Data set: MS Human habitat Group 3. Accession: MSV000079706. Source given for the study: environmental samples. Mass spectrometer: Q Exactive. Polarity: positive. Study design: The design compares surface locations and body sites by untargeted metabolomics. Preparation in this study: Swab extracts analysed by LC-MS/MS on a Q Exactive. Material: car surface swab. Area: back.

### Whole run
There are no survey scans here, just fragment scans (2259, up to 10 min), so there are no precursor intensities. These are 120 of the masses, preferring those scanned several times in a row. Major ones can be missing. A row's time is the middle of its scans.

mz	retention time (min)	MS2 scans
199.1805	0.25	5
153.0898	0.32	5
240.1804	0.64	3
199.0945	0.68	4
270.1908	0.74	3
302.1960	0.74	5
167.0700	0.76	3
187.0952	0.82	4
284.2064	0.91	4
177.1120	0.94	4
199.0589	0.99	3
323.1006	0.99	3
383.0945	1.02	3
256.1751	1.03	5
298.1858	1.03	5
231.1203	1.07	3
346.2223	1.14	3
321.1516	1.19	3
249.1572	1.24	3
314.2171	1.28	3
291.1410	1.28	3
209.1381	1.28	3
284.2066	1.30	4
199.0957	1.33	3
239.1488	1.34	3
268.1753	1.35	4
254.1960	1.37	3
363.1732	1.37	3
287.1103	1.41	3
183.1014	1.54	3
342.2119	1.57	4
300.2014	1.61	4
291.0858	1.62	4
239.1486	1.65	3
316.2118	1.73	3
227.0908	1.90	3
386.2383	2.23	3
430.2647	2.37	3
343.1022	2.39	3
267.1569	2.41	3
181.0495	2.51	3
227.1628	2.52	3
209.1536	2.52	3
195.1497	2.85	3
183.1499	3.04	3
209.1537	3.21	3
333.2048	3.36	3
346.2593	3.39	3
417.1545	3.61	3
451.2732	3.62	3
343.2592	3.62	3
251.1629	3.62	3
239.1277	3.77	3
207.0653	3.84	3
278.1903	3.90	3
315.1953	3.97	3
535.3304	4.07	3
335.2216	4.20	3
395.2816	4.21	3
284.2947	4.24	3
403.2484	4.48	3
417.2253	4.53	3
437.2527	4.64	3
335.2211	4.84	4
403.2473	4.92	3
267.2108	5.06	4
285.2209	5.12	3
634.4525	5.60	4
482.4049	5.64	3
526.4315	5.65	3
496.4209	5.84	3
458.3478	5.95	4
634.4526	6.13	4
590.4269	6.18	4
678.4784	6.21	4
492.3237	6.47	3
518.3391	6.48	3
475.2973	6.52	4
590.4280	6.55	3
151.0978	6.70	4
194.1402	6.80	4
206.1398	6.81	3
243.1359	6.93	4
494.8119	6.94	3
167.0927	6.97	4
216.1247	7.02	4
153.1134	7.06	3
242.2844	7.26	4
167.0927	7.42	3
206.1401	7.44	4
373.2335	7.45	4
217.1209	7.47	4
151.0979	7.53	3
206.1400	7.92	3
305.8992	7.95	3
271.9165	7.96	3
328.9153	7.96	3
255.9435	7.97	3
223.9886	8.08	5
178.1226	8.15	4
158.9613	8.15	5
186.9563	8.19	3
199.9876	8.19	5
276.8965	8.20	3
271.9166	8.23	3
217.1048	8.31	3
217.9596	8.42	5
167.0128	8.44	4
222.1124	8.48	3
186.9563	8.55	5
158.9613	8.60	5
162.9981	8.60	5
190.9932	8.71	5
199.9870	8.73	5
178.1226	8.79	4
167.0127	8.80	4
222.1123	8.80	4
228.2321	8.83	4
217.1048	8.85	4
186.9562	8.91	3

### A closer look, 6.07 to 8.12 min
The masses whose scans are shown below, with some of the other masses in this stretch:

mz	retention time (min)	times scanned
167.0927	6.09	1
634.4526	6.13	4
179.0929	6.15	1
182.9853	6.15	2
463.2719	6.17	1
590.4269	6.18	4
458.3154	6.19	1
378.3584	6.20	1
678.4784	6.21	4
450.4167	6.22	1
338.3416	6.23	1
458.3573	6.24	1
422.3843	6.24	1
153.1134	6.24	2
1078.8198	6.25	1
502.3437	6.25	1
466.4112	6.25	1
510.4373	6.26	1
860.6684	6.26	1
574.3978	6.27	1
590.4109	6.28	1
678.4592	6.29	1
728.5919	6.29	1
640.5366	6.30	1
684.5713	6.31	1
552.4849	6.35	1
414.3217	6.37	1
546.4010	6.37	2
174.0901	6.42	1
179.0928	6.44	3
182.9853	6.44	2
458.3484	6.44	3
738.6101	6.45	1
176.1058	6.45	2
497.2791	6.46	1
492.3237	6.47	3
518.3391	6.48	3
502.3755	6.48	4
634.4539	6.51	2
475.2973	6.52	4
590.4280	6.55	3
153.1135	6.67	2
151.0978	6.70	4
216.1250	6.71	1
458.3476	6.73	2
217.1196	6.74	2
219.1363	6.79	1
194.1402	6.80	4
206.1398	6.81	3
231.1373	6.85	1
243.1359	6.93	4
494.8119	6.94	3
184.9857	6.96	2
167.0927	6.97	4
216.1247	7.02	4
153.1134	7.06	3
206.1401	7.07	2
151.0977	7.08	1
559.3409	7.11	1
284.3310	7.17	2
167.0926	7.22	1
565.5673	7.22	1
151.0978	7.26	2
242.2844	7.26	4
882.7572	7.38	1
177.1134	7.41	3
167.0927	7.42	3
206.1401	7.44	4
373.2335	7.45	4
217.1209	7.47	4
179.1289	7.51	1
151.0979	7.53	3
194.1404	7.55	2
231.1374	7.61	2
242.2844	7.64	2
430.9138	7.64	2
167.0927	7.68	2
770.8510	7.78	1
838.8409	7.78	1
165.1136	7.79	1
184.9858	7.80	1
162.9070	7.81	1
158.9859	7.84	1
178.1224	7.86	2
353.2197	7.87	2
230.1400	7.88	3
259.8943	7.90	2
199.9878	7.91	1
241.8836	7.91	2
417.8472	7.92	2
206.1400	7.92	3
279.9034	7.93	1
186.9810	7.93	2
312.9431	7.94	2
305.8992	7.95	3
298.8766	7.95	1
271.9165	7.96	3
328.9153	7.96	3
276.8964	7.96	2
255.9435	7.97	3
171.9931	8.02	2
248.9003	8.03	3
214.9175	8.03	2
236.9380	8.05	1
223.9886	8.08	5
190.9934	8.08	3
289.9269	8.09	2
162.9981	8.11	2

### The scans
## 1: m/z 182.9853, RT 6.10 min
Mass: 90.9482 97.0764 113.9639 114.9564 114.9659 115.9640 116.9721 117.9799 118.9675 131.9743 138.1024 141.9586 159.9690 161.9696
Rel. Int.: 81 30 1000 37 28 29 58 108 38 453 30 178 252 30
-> Reads as inorganic or metal-containing ion. Confidence 0.80.

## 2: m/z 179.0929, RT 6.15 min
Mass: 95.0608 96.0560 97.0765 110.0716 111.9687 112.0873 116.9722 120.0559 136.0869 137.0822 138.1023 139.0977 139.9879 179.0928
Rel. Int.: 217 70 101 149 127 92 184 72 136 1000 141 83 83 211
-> Likely formula C8H10N4O ([M+H]+, ion C8H11N4O+). Confidence 0.83.
Annotated peaks: 95.0608 = C5H7N2+ (loss of C3H4N2O); 96.0560 = C4H6N3+ (loss of C4H5NO); 97.0765 = C5H9N2+ (loss of C3H2N2O); 110.0716 = C5H8N3+ (loss of C3H3NO); 112.0873 = C5H10N3+ (loss of C3HNO); 120.0559 = C6H6N3+ (loss of C2H5NO); 136.0869 = C7H10N3+ (loss of HNCO); 137.0822 = C6H9N4+ (loss of C2H2O); 179.0928 = precursor

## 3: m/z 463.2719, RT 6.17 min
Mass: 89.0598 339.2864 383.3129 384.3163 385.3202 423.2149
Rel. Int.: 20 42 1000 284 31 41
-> [M+Na]+ of C21H44O7S; probably 2-[2-(2-pentadecoxyethoxy)ethoxy]ethyl hydrogen sulfate, CCCCCCCCCCCCCCCOCCOCCOCCOS(=O)(=O)O or a near isomer. Confidence 0.71.
Annotated peaks: 339.2864 = C19H40NaO3+; 383.3129 = C21H44NaO4+ (loss of SO3)

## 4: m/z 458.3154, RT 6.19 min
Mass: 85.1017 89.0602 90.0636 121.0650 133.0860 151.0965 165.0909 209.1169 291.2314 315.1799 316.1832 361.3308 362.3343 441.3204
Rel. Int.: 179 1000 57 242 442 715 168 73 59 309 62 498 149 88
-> Comes out with scan 3, and the two masses fit one molecule, C21H44O7S, as [M+Na]+ there and [M+NH4]+ here. [M+NH4]+ of C21H44O7S; a weak lead is 2-[2-(2-pentadecoxyethoxy)ethoxy]ethyl hydrogen sulfate, CCCCCCCCCCCCCCCOCCOCCOCCOS(=O)(=O)O or something close to it. Confidence 0.68.
Annotated peaks: 85.1017 = C6H13+; 89.0602 = C4H9O2+; 121.0650 = C8H9O+; 151.0965 = C6H15O4+; 165.0909 = C10H13O2+; 209.1169 = C12H17O3+; 291.2314 = C19H31O2+; 361.3308 = C21H45O4+ (loss of H3NO3S)

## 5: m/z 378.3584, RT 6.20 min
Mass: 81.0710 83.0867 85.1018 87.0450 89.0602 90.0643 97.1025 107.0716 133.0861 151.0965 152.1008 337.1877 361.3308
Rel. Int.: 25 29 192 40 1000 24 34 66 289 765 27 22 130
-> [M+NH4]+ of C21H44O4; a weak lead is 2-[2-(2-pentadecoxyethoxy)ethoxy]ethanol, CCCCCCCCCCCCCCCOCCOCCOCCO or something close to it. Confidence 0.66.
Annotated peaks: 85.1018 = C6H13+; 151.0965 = C6H15O4+; 361.3308 = C21H45O4+ (loss of NH3)

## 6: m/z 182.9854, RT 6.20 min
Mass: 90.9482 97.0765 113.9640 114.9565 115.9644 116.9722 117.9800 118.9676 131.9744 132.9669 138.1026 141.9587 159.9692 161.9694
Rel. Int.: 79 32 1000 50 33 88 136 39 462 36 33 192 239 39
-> Reads as inorganic or metal-containing ion. Confidence 0.80.

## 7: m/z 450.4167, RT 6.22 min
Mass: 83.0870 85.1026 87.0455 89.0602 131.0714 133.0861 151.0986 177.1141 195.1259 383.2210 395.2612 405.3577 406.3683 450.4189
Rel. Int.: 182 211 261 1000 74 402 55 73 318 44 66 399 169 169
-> Mass differences fit C2H7N to 405.3577. Small ions: 131.0714 C6H11O3+, 89.0602 C4H9O2+. Commonly read as 89.0602 (polyethylene glycol unit), though other structures fit.

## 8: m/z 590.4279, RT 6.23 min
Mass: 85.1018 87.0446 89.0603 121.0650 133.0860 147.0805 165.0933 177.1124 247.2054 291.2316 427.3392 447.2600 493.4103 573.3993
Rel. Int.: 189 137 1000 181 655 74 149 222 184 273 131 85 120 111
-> [M+NH4]+ of C31H56O9; a weak lead is CCCCCCCCCc1ccc(OCCOCCOCCOCCOCCOCCOCCOCCO)cc1 or something close to it. Confidence 0.52. Class: Phenol ethers.
Possible structures for C31H56O9 [M+NH4]+ (probability): CCCCCCCCCc1ccc(OCCOCCOCCOCCOCCOCCOCCOCCO)cc1 (0.30); CCCCCCC(C)(C)c1ccc(OCCOCCOCCOCCOCCOCCOCCOCCO)cc1 (0.20); not listed (0.50)
Annotated peaks: 85.1018 = C6H13+; 87.0446 = C4H7O2+; 121.0650 = C8H9O+; 147.0805 = C10H11O+; 247.2054 = C17H27O+; 291.2316 = C19H31O2+; 447.2600 = C22H39O9+; 493.4103 = C27H57O7+ (loss of C4H3NO2); 573.3993 = C31H57O9+ (loss of NH3)

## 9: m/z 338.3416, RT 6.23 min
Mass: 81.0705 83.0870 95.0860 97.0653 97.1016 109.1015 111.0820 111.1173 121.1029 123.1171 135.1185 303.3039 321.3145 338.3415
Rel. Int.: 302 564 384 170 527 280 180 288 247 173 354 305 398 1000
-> The ion is C22H44NO+. Confidence 1.00. Class: Fatty Acyls.
Annotated peaks: 81.0705 = C6H9+; 95.0860 = C7H11+; 97.0653 = C6H9O+; 97.1016 = C7H13+; 109.1015 = C8H13+; 111.1173 = C8H15+; 123.1171 = C9H15+; 303.3039 = C22H39+ (loss of H2O + NH3); 321.3145 = C22H41O+ (loss of NH3); 338.3415 = precursor

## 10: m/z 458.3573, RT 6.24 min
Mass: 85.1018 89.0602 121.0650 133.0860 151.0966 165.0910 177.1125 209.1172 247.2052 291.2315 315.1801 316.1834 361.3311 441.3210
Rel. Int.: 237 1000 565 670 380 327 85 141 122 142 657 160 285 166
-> Small ions: 89.0602 C4H9O2+, 85.1018 C6H13+. Commonly read as 89.0602 (polyethylene glycol unit), though other structures fit.

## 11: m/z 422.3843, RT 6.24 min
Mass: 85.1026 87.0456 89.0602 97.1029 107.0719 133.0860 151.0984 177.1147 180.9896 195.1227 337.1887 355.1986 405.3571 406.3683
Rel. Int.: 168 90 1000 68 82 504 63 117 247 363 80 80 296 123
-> [M+NH4]+ of C23H48O5; a weak lead is 2-[2-[2-(2-pentadecoxyethoxy)ethoxy]ethoxy]ethanol, CCCCCCCCCCCCCCCOCCOCCOCCOCCO or something close to it. Confidence 0.52.
Annotated peaks: 195.1227 = C8H19O5+; 405.3571 = C23H49O5+ (loss of NH3)

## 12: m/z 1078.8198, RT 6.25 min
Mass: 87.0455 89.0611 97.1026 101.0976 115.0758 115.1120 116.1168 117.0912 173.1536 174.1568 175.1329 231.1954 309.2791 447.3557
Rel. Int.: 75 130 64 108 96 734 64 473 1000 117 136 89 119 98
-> Small ions: 115.1120 C7H15O+, 115.0758 C6H11O2+.

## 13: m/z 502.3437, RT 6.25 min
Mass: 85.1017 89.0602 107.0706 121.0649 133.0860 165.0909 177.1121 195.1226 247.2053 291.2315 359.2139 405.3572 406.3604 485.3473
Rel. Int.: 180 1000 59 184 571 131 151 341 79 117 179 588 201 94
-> Tentative composition C23H52NO8S+. This scan alone may not settle the call. Confidence 0.55.
Possible structures for C23H48O8S [M+NH4]+ (probability): CCCCCCCCCCCCCCCOCCOCCOCCOCCOS(=O)(=O)O (0.34); not listed (0.66)
Annotated peaks: 85.1017 = C6H13+; 89.0602 = C4H9O2+; 107.0706 = C4H11O3+; 121.0649 = C8H9O+; 165.0909 = C10H13O2+; 177.1121 = C8H17O4+; 195.1226 = C8H19O5+; 247.2053 = C17H27O+; 405.3572 = C23H49O5+ (loss of H3NO3S)

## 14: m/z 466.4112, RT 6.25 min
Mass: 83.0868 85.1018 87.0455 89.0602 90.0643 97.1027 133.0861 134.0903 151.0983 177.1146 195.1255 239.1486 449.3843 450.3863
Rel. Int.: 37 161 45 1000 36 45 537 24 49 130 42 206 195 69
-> [M+NH4]+ of C25H52O6; a weak lead is CCCCCCCCCCCCCCCOCCOCCOCCOCCOCCO or something close to it. Confidence 0.54.
Annotated peaks: 85.1018 = C6H13+; 239.1486 = C10H23O6+; 449.3843 = C25H53O6+ (loss of NH3)

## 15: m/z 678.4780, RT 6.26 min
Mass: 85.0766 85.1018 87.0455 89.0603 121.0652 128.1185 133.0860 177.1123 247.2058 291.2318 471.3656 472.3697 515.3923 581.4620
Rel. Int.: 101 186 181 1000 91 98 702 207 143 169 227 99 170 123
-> [M+NH4]+ of C35H64O11; a weak lead is CCCCCCCCCc1ccc(OCCOCCOCCOCCOCCOCCOCCOCCOCCOCCO)cc1 or something close to it. Confidence 0.52.
Possible structures for C35H64O11 [M+NH4]+ (probability): CCCCCCCCCc1ccc(OCCOCCOCCOCCOCCOCCOCCOCCOCCOCCO)cc1 (0.29); CCCCCCC(C)(C)c1ccc(OCCOCCOCCOCCOCCOCCOCCOCCOCCOCCO)cc1 (0.06); CCCCCCCCCc1ccccc1OCCOCCOCCOCCOCCOCCOCCOCCOCCOCCO (0.04); CC(C)C(C)CC(C)(C)c1ccc(OCCOCCOCCOCCOCCOCCOCCOCCOCCOCCO)cc1 (0.04); not listed (0.57)
Annotated peaks: 85.1018 = C6H13+; 89.0603 = C4H9O2+; 121.0652 = C8H9O+; 177.1123 = C8H17O4+; 247.2058 = C17H27O+; 291.2318 = C19H31O2+; 471.3656 = C27H51O6+; 515.3923 = C29H55O7+; 581.4620 = C31H65O9+ (loss of C4H3NO2)

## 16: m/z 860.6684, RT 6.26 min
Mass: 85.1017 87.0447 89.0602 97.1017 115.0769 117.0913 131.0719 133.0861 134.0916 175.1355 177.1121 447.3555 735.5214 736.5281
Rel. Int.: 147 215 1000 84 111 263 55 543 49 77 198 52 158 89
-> [M+NH4]+ of C44H90O14; a weak lead is CCCCCCCCCCCCCCCCCCOCCOCCOCCOCCOCCOCCOCCOCCOCCOCCOCCOCCOCCO or something close to it. Confidence 0.58. Class: Organooxygen compounds.
Annotated peaks: 85.1017 = C6H13+; 87.0447 = C4H7O2+; 89.0602 = C4H9O2+; 97.1017 = C7H13+; 117.0913 = C6H13O2+; 177.1121 = C8H17O4+

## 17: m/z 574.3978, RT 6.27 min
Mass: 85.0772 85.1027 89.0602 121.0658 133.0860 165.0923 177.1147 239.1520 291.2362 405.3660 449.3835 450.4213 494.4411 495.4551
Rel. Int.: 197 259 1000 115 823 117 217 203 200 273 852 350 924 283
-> Mass differences fit SO3 to 494.4411. Small ions: 121.0658 C8H9O+, 89.0602 C4H9O2+. Commonly read as 89.0602 (polyethylene glycol unit), though other structures fit.

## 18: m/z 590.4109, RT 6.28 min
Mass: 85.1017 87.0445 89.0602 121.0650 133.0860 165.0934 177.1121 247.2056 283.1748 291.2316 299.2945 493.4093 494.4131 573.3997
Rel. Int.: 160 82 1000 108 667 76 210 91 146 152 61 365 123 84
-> Small ions: 89.0602 C4H9O2+, 87.0445 C4H7O2+, 85.1017 C6H13+. Commonly read as 89.0602 (polyethylene glycol unit), though other structures fit.

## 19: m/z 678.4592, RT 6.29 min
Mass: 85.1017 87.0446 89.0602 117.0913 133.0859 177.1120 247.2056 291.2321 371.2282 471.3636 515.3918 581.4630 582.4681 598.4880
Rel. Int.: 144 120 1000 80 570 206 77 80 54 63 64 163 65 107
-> Small ions: 117.0913 C6H13O2+, 89.0602 C4H9O2+, 87.0446 C4H7O2+, 85.1017 C6H13+. Commonly read as 89.0602 (polyethylene glycol unit), though other structures fit.

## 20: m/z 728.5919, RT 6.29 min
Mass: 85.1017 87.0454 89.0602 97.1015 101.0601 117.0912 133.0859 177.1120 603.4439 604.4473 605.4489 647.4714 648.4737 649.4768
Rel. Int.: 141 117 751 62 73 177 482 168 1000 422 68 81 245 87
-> Likely formula C38H78O11 ([M+NH4]+, ion C38H82NO11+).

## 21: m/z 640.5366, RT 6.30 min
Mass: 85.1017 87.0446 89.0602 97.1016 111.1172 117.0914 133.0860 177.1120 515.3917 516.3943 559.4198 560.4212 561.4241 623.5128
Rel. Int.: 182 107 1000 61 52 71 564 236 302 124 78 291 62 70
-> Likely formula C34H70O9 ([M+NH4]+, ion C34H74NO9+). Confidence 0.75.
Possible structures for C34H70O9 [M+NH4]+ (probability): CCCCCCCCCCCCCCCCCCOCCOCCOCCOCCOCCOCCOCCOCCO (0.29); CCCCCCCCCCCCCCCOCC(C)OCC(C)OCC(C)OCCOCCOCCOCCOCCO (0.07); CCCCCCCCCCCCCCCCOCC(C)OCC(C)OCCOCCOCCOCCOCCOCCO (0.04); not listed (0.60)
Annotated peaks: 85.1017 = C6H13+; 87.0446 = C4H7O2+; 97.1016 = C7H13+; 111.1172 = C8H15+; 117.0914 = C6H13O2+; 623.5128 = C34H71O9+ (loss of NH3)

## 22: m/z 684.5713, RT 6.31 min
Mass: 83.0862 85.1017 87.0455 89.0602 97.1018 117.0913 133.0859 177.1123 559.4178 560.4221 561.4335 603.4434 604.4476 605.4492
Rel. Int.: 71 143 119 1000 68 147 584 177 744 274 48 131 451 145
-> Small ions: 97.1018 C7H13+, 89.0602 C4H9O2+, 85.1017 C6H13+, 83.0862 C6H11+. Commonly read as 89.0602 (polyethylene glycol unit), though other structures fit.

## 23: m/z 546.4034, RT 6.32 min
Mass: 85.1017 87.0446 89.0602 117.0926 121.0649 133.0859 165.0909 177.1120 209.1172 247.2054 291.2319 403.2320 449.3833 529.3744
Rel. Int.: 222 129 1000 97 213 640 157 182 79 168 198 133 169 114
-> [M+NH4]+ of C29H52O8; a weak lead is CCCCCCCCCc1ccc(OCCOCCOCCOCCOCCOCCOCCO)cc1 or something close to it. Confidence 0.52.
Possible structures for C29H52O8 [M+NH4]+ (probability): CCCCCCCCCc1ccc(OCCOCCOCCOCCOCCOCCOCCO)cc1 (0.22); CCCCCCC(C)(C)c1ccc(OCCOCCOCCOCCOCCOCCOCCO)cc1 (0.18); not listed (0.60)
Annotated peaks: 85.1017 = C6H13+; 87.0446 = C4H7O2+; 121.0649 = C8H9O+; 165.0909 = C10H13O2+; 209.1172 = C12H17O3+; 247.2054 = C17H27O+; 291.2319 = C19H31O2+; 403.2320 = C20H35O8+; 449.3833 = C25H53O6+ (loss of C4H3NO2); 529.3744 = C29H53O8+ (loss of NH3)

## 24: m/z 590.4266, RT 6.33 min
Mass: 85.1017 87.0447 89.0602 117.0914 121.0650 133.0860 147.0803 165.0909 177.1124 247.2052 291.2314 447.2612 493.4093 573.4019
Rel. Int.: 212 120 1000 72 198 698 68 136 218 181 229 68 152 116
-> [M+NH4]+ of C31H56O9; a weak lead is CCCCCCCCCc1ccc(OCCOCCOCCOCCOCCOCCOCCOCCO)cc1 or something close to it. Confidence 0.52. Class: Phenol ethers.
Possible structures for C31H56O9 [M+NH4]+ (probability): CCCCCCCCCc1ccc(OCCOCCOCCOCCOCCOCCOCCOCCO)cc1 (0.30); CCCCCCC(C)(C)c1ccc(OCCOCCOCCOCCOCCOCCOCCOCCO)cc1 (0.20); not listed (0.50)
Annotated peaks: 85.1017 = C6H13+; 87.0447 = C4H7O2+; 117.0914 = C6H13O2+; 121.0650 = C8H9O+; 147.0803 = C10H11O+; 165.0909 = C10H13O2+; 247.2052 = C17H27O+; 291.2314 = C19H31O2+; 447.2612 = C22H39O9+; 493.4093 = C27H57O7+ (loss of C4H3NO2); 573.4019 = C31H57O9+ (loss of NH3)

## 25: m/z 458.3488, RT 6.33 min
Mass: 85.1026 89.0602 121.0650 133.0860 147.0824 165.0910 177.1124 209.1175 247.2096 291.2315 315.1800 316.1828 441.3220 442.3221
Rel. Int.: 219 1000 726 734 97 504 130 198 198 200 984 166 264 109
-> Likely formula C25H44O6 ([M+NH4]+, ion C25H48NO6+). Confidence 0.98.
Possible structures for C25H44O6 [M+NH4]+ (probability): CCCCCCC(C)(C)c1ccc(OCCOCCOCCOCCOCCO)cc1 (0.28); CCCCCCCCCc1ccc(OCCOCCOCCOCCOCCO)cc1 (0.14); not listed (0.58)
Annotated peaks: 121.0650 = C8H9O+; 165.0910 = C10H13O2+; 209.1175 = C12H17O3+; 315.1800 = C16H27O6+; 441.3220 = C25H45O6+ (loss of NH3)

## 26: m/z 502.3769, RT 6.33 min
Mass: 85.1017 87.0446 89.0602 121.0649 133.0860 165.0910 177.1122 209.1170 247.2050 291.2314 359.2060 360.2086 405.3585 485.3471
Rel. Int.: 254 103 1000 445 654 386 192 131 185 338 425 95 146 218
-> Small ions: 89.0602 C4H9O2+, 87.0446 C4H7O2+, 85.1017 C6H13+. Commonly read as 89.0602 (polyethylene glycol unit), though other structures fit.

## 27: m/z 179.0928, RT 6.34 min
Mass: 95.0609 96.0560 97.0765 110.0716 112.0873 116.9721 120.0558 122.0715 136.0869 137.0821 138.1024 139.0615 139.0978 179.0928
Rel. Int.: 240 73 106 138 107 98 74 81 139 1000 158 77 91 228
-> Likely formula C8H10N4O ([M+H]+, ion C8H11N4O+). Confidence 0.84.
Annotated peaks: 95.0609 = C5H7N2+ (loss of C3H4N2O); 96.0560 = C4H6N3+ (loss of C4H5NO); 97.0765 = C5H9N2+ (loss of C3H2N2O); 110.0716 = C5H8N3+ (loss of C3H3NO); 112.0873 = C5H10N3+ (loss of C3HNO); 120.0558 = C6H6N3+ (loss of C2H5NO); 122.0715 = C6H8N3+ (loss of C2H3NO); 136.0869 = C7H10N3+ (loss of HNCO); 137.0821 = C6H9N4+ (loss of C2H2O); 139.0615 = C5H7N4O+ (loss of C3H4); 179.0928 = precursor

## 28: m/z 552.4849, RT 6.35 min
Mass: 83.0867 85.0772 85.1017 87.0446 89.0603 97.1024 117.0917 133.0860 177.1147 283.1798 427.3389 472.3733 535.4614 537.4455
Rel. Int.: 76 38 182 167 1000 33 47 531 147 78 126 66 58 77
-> [M+NH4]+ of C30H62O7; a weak lead is CCCCCCCCCCCCCCCCCCOCCOCCOCCOCCOCCOCCO or something close to it. Confidence 0.69. Class: Organooxygen compounds.
Annotated peaks: 85.1017 = C6H13+; 87.0446 = C4H7O2+; 117.0917 = C6H13O2+

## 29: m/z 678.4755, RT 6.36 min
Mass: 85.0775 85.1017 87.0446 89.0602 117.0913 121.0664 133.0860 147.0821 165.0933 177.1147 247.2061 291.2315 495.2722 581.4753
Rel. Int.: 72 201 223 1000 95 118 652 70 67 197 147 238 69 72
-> [M+NH4]+ of C35H64O11; a weak lead is CCCCCCCCCc1ccc(OCCOCCOCCOCCOCCOCCOCCOCCOCCOCCO)cc1 or something close to it. Confidence 0.52.
Possible structures for C35H64O11 [M+NH4]+ (probability): CCCCCCCCCc1ccc(OCCOCCOCCOCCOCCOCCOCCOCCOCCOCCO)cc1 (0.17); CCCCCCC(C)(C)c1ccc(OCCOCCOCCOCCOCCOCCOCCOCCOCCOCCO)cc1 (0.14); CC(C)CC(C)CC(C)c1ccc(OCCOCCOCCOCCOCCOCCOCCOCCOCCOCCO)cc1 (0.06); not listed (0.63)
Annotated peaks: 85.1017 = C6H13+; 87.0446 = C4H7O2+; 89.0602 = C4H9O2+; 117.0913 = C6H13O2+; 177.1147 = C11H15NO+•; 247.2061 = C17H27O+; 291.2315 = C19H31O2+

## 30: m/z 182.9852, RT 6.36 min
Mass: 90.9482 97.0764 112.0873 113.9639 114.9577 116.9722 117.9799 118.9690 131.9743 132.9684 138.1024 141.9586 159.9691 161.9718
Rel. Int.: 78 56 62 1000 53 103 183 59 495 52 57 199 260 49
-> Reads as inorganic or metal-containing ion. Confidence 0.80.

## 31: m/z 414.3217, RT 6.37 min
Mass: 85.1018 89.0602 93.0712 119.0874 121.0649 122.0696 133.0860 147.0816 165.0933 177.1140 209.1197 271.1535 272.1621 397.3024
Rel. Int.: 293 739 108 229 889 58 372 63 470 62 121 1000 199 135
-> Likely formula C23H40O5 ([M+NH4]+, ion C23H44NO5+). Confidence 0.99.
Annotated peaks: 85.1018 = C6H13+; 121.0649 = C8H9O+; 271.1535 = C14H23O5+

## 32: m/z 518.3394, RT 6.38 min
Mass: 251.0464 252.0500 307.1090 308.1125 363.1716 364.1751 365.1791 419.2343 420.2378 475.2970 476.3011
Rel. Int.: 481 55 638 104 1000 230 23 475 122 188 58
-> Tentative composition C30H49NO4P+. Confidence 0.70.
Annotated peaks: 251.0464 = C12H12O4P+; 307.1090 = C16H20O4P+; 363.1716 = C20H28O4P+; 419.2343 = C24H36O4P+ (loss of C6H13N); 475.2970 = C28H44O4P+ (loss of C2H5N)

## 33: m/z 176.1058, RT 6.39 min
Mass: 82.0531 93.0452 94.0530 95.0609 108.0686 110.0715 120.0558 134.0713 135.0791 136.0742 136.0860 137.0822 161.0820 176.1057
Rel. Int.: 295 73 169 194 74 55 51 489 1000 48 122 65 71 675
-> Tentative composition C11H14NO+. This scan alone may not settle the call.

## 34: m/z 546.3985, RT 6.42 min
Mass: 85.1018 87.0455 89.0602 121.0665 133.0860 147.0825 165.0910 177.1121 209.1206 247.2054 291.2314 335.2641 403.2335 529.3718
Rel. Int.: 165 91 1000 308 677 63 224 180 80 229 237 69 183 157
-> [M+NH4]+ of C29H52O8; a weak lead is CCCCCCCCCc1ccc(OCCOCCOCCOCCOCCOCCOCCO)cc1 or something close to it. Confidence 0.52.
Possible structures for C29H52O8 [M+NH4]+ (probability): CCCCCCCCCc1ccc(OCCOCCOCCOCCOCCOCCOCCO)cc1 (0.22); CCCCCCC(C)(C)c1ccc(OCCOCCOCCOCCOCCOCCOCCO)cc1 (0.18); not listed (0.60)
Annotated peaks: 85.1018 = C6H13+; 165.0910 = C10H13O2+; 247.2054 = C17H27O+; 291.2314 = C19H31O2+; 403.2335 = C20H35O8+; 529.3718 = C29H53O8+ (loss of NH3)

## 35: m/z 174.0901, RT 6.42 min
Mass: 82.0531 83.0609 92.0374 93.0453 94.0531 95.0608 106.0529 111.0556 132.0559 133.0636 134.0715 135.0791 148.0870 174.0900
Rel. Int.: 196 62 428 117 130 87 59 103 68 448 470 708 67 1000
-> Unassigned.

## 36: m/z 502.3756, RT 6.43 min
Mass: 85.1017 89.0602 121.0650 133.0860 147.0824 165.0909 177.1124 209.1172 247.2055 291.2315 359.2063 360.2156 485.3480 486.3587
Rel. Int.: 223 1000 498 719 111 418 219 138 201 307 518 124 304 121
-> Likely formula C27H48O7 ([M+NH4]+, ion C27H52NO7+). Confidence 0.99.
Possible structures for C27H48O7 [M+NH4]+ (probability): CCCCCCC(C)(C)c1ccc(OCCOCCOCCOCCOCCOCCO)cc1 (0.21); CCCCCCCCCc1ccc(OCCOCCOCCOCCOCCOCCO)cc1 (0.14); not listed (0.65)
Annotated peaks: 85.1017 = C6H13+; 121.0650 = C8H9O+; 165.0909 = C10H13O2+; 209.1172 = C12H17O3+; 247.2055 = C17H27O+; 359.2063 = C18H31O7+; 485.3480 = C27H49O7+ (loss of NH3)

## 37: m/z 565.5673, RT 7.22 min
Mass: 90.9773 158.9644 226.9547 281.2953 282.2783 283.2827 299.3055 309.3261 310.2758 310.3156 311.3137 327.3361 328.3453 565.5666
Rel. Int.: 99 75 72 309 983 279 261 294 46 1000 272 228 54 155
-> The ion is C36H73N2O2+. Confidence 1.00. Class: Fatty Acyls.
Annotated peaks: 281.2953 = C18H37N2+; 282.2783 = C18H36NO+; 299.3055 = C18H39N2O+; 309.3261 = C20H41N2+; 310.2758 = C19H36NO2+; 327.3361 = C20H43N2O+; 565.5666 = precursor

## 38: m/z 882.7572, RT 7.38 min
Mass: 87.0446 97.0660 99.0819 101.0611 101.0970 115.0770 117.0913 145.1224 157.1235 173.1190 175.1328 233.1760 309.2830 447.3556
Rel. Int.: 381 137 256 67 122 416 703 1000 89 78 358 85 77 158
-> Tentative composition C56H100NO6+.
Annotated peaks: 87.0446 = C4H7O2+; 101.0970 = C6H13O+; 117.0913 = C6H13O2+; 145.1224 = C8H17O2+; 175.1328 = C9H19O3+; 233.1760 = C12H25O4+

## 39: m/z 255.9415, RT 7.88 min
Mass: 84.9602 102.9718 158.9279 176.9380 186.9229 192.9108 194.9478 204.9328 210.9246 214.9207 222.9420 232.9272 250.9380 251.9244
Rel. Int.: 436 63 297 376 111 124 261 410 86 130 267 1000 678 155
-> Reads as inorganic or metal-containing ion. Confidence 0.80.

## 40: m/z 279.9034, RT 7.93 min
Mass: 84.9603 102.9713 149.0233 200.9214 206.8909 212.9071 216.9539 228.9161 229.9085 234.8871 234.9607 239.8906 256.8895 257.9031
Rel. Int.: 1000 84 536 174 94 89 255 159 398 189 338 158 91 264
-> Reads as inorganic or metal-containing ion. Confidence 0.80.

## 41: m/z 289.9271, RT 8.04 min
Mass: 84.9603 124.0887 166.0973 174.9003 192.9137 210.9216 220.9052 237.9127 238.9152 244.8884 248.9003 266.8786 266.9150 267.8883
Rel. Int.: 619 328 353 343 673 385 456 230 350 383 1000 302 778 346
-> Reads as inorganic or metal-containing ion. Confidence 0.80.

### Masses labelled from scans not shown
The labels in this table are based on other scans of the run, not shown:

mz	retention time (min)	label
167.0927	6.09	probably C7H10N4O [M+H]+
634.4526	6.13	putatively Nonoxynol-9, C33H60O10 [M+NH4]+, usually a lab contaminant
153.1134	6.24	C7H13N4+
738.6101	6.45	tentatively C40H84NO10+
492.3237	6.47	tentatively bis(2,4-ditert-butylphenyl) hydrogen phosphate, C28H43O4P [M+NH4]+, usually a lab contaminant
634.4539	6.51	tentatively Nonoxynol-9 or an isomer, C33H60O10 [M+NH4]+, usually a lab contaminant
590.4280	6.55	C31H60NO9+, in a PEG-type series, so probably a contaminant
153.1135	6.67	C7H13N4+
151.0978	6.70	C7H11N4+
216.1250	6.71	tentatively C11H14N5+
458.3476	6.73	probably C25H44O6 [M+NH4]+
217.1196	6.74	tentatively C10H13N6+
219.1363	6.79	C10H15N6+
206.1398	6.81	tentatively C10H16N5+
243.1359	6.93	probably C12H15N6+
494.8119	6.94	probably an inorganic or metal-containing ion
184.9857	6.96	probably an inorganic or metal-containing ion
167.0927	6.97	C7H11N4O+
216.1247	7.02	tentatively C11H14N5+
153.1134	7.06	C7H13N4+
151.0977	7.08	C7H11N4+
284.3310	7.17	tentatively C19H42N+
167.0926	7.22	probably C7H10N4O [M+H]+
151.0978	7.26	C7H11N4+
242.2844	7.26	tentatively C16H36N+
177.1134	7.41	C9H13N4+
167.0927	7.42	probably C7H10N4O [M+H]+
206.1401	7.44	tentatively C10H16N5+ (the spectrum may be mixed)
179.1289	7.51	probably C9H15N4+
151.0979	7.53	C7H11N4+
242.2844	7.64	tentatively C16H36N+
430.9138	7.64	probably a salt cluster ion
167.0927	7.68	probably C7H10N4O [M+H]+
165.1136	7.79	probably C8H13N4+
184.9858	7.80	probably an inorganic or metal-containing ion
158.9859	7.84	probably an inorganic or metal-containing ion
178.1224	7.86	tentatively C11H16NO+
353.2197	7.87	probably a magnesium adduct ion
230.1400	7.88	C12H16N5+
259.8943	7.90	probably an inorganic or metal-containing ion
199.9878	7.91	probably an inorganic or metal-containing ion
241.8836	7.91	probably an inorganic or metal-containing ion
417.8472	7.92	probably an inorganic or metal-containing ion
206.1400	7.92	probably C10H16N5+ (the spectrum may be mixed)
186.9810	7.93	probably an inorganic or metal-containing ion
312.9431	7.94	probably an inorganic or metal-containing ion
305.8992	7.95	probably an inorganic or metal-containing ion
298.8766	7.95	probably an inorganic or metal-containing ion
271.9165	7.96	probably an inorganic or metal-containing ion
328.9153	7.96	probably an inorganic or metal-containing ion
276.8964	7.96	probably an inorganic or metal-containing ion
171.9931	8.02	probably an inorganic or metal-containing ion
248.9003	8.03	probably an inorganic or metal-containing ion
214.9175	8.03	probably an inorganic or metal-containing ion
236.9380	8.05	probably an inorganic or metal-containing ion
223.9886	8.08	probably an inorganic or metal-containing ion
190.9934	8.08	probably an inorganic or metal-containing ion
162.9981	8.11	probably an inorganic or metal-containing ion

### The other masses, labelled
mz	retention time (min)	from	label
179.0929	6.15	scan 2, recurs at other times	probably C8H10N4O [M+H]+ (perhaps background, or a peak's tail)
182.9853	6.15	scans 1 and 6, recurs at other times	probably an inorganic or metal-containing ion (perhaps background, or a peak's tail)
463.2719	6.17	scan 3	likely 2-[2-(2-pentadecoxyethoxy)ethoxy]ethyl hydrogen sulfate or an isomer, C21H44O7S [M+Na]+, usually a lab contaminant
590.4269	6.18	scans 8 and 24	tentatively CCCCCCCCCc1ccc(OCCOCCOCCOCCOCCOCCOCCOCCO)cc1 or an isomer, C31H56O9 [M+NH4]+, usually a lab contaminant
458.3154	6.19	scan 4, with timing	probably [M+NH4]+ of the molecule that gives 463.2719 (C21H44O7S), usually a lab contaminant
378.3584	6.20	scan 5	tentatively 2-[2-(2-pentadecoxyethoxy)ethoxy]ethanol or an isomer, C21H44O4 [M+NH4]+, usually a lab contaminant
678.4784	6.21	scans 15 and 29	tentatively CCCCCCCCCc1ccc(OCCOCCOCCOCCOCCOCCOCCOCCOCCOCCO)cc1 or an isomer, C35H64O11 [M+NH4]+, usually a lab contaminant
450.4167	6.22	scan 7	unknown
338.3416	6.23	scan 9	C22H44NO+
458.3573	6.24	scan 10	unknown
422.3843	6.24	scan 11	tentatively 2-[2-[2-(2-pentadecoxyethoxy)ethoxy]ethoxy]ethanol or an isomer, C23H48O5 [M+NH4]+, usually a lab contaminant
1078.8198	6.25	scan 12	unknown
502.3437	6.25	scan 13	tentatively C23H52NO8S+
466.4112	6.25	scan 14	tentatively CCCCCCCCCCCCCCCOCCOCCOCCOCCOCCO or an isomer, C25H52O6 [M+NH4]+, usually a lab contaminant
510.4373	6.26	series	likely a PEG-type polymer or detergent, in a series with steps of C2H4O
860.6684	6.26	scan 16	tentatively CCCCCCCCCCCCCCCCCCOCCOCCOCCOCCOCCOCCOCCOCCOCCOCCOCCOCCOCCO or an isomer, C44H90O14 [M+NH4]+, usually a lab contaminant
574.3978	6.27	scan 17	unknown
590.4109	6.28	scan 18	unknown
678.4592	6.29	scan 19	unknown
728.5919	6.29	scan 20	probably C38H78O11 [M+NH4]+
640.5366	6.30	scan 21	probably C34H70O9 [M+NH4]+
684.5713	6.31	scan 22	unknown
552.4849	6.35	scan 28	tentatively CCCCCCCCCCCCCCCCCCOCCOCCOCCOCCOCCOCCO or an isomer, C30H62O7 [M+NH4]+, usually a lab contaminant
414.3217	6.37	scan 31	probably C23H40O5 [M+NH4]+
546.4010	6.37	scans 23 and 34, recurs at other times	tentatively CCCCCCCCCc1ccc(OCCOCCOCCOCCOCCOCCOCCO)cc1 or an isomer, C29H52O8 [M+NH4]+, usually a lab contaminant (perhaps background, or a peak's tail)
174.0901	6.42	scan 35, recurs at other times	unknown (perhaps background, or a peak's tail)
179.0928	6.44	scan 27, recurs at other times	probably C8H10N4O [M+H]+ (perhaps background, or a peak's tail)
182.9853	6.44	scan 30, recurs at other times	probably an inorganic or metal-containing ion (perhaps background, or a peak's tail)
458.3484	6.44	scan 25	probably C25H44O6 [M+NH4]+
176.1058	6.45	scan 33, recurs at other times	tentatively C11H14NO+ (perhaps background, or a peak's tail)
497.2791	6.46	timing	probably [M+Na]+ of the molecule that gives 492.3237 (C28H43O4P), usually a lab contaminant
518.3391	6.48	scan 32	tentatively C30H49NO4P+
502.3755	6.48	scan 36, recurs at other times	probably C27H48O7 [M+NH4]+ (perhaps background, or a peak's tail)
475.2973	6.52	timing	probably [M+H]+ of the molecule that gives 492.3237 (C28H43O4P), usually a lab contaminant
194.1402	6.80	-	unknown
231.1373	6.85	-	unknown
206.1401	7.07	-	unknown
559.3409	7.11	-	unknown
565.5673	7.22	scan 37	C36H73N2O2+
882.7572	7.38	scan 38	tentatively C56H100NO6+
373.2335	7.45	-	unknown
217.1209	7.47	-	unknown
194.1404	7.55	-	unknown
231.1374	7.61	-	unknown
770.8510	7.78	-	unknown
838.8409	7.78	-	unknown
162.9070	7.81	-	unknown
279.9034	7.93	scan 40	probably an inorganic or metal-containing ion
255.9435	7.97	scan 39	probably an inorganic or metal-containing ion
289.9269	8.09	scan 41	probably an inorganic or metal-containing ion

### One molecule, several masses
- At 6.17 min, 2 masses probably come from one molecule, likely 2-[2-(2-pentadecoxyethoxy)ethoxy]ethyl hydrogen sulfate or an isomer (C21H44O7S), usually a lab contaminant: 463.2719 [M+Na]+ and 458.3154 [M+NH4]+.
- At 6.47 min, 3 masses probably come from one molecule, tentatively bis(2,4-ditert-butylphenyl) hydrogen phosphate (C28H43O4P), usually a lab contaminant: 492.3237 [M+NH4]+, 475.2973 [M+H]+ and 497.2791 [M+Na]+.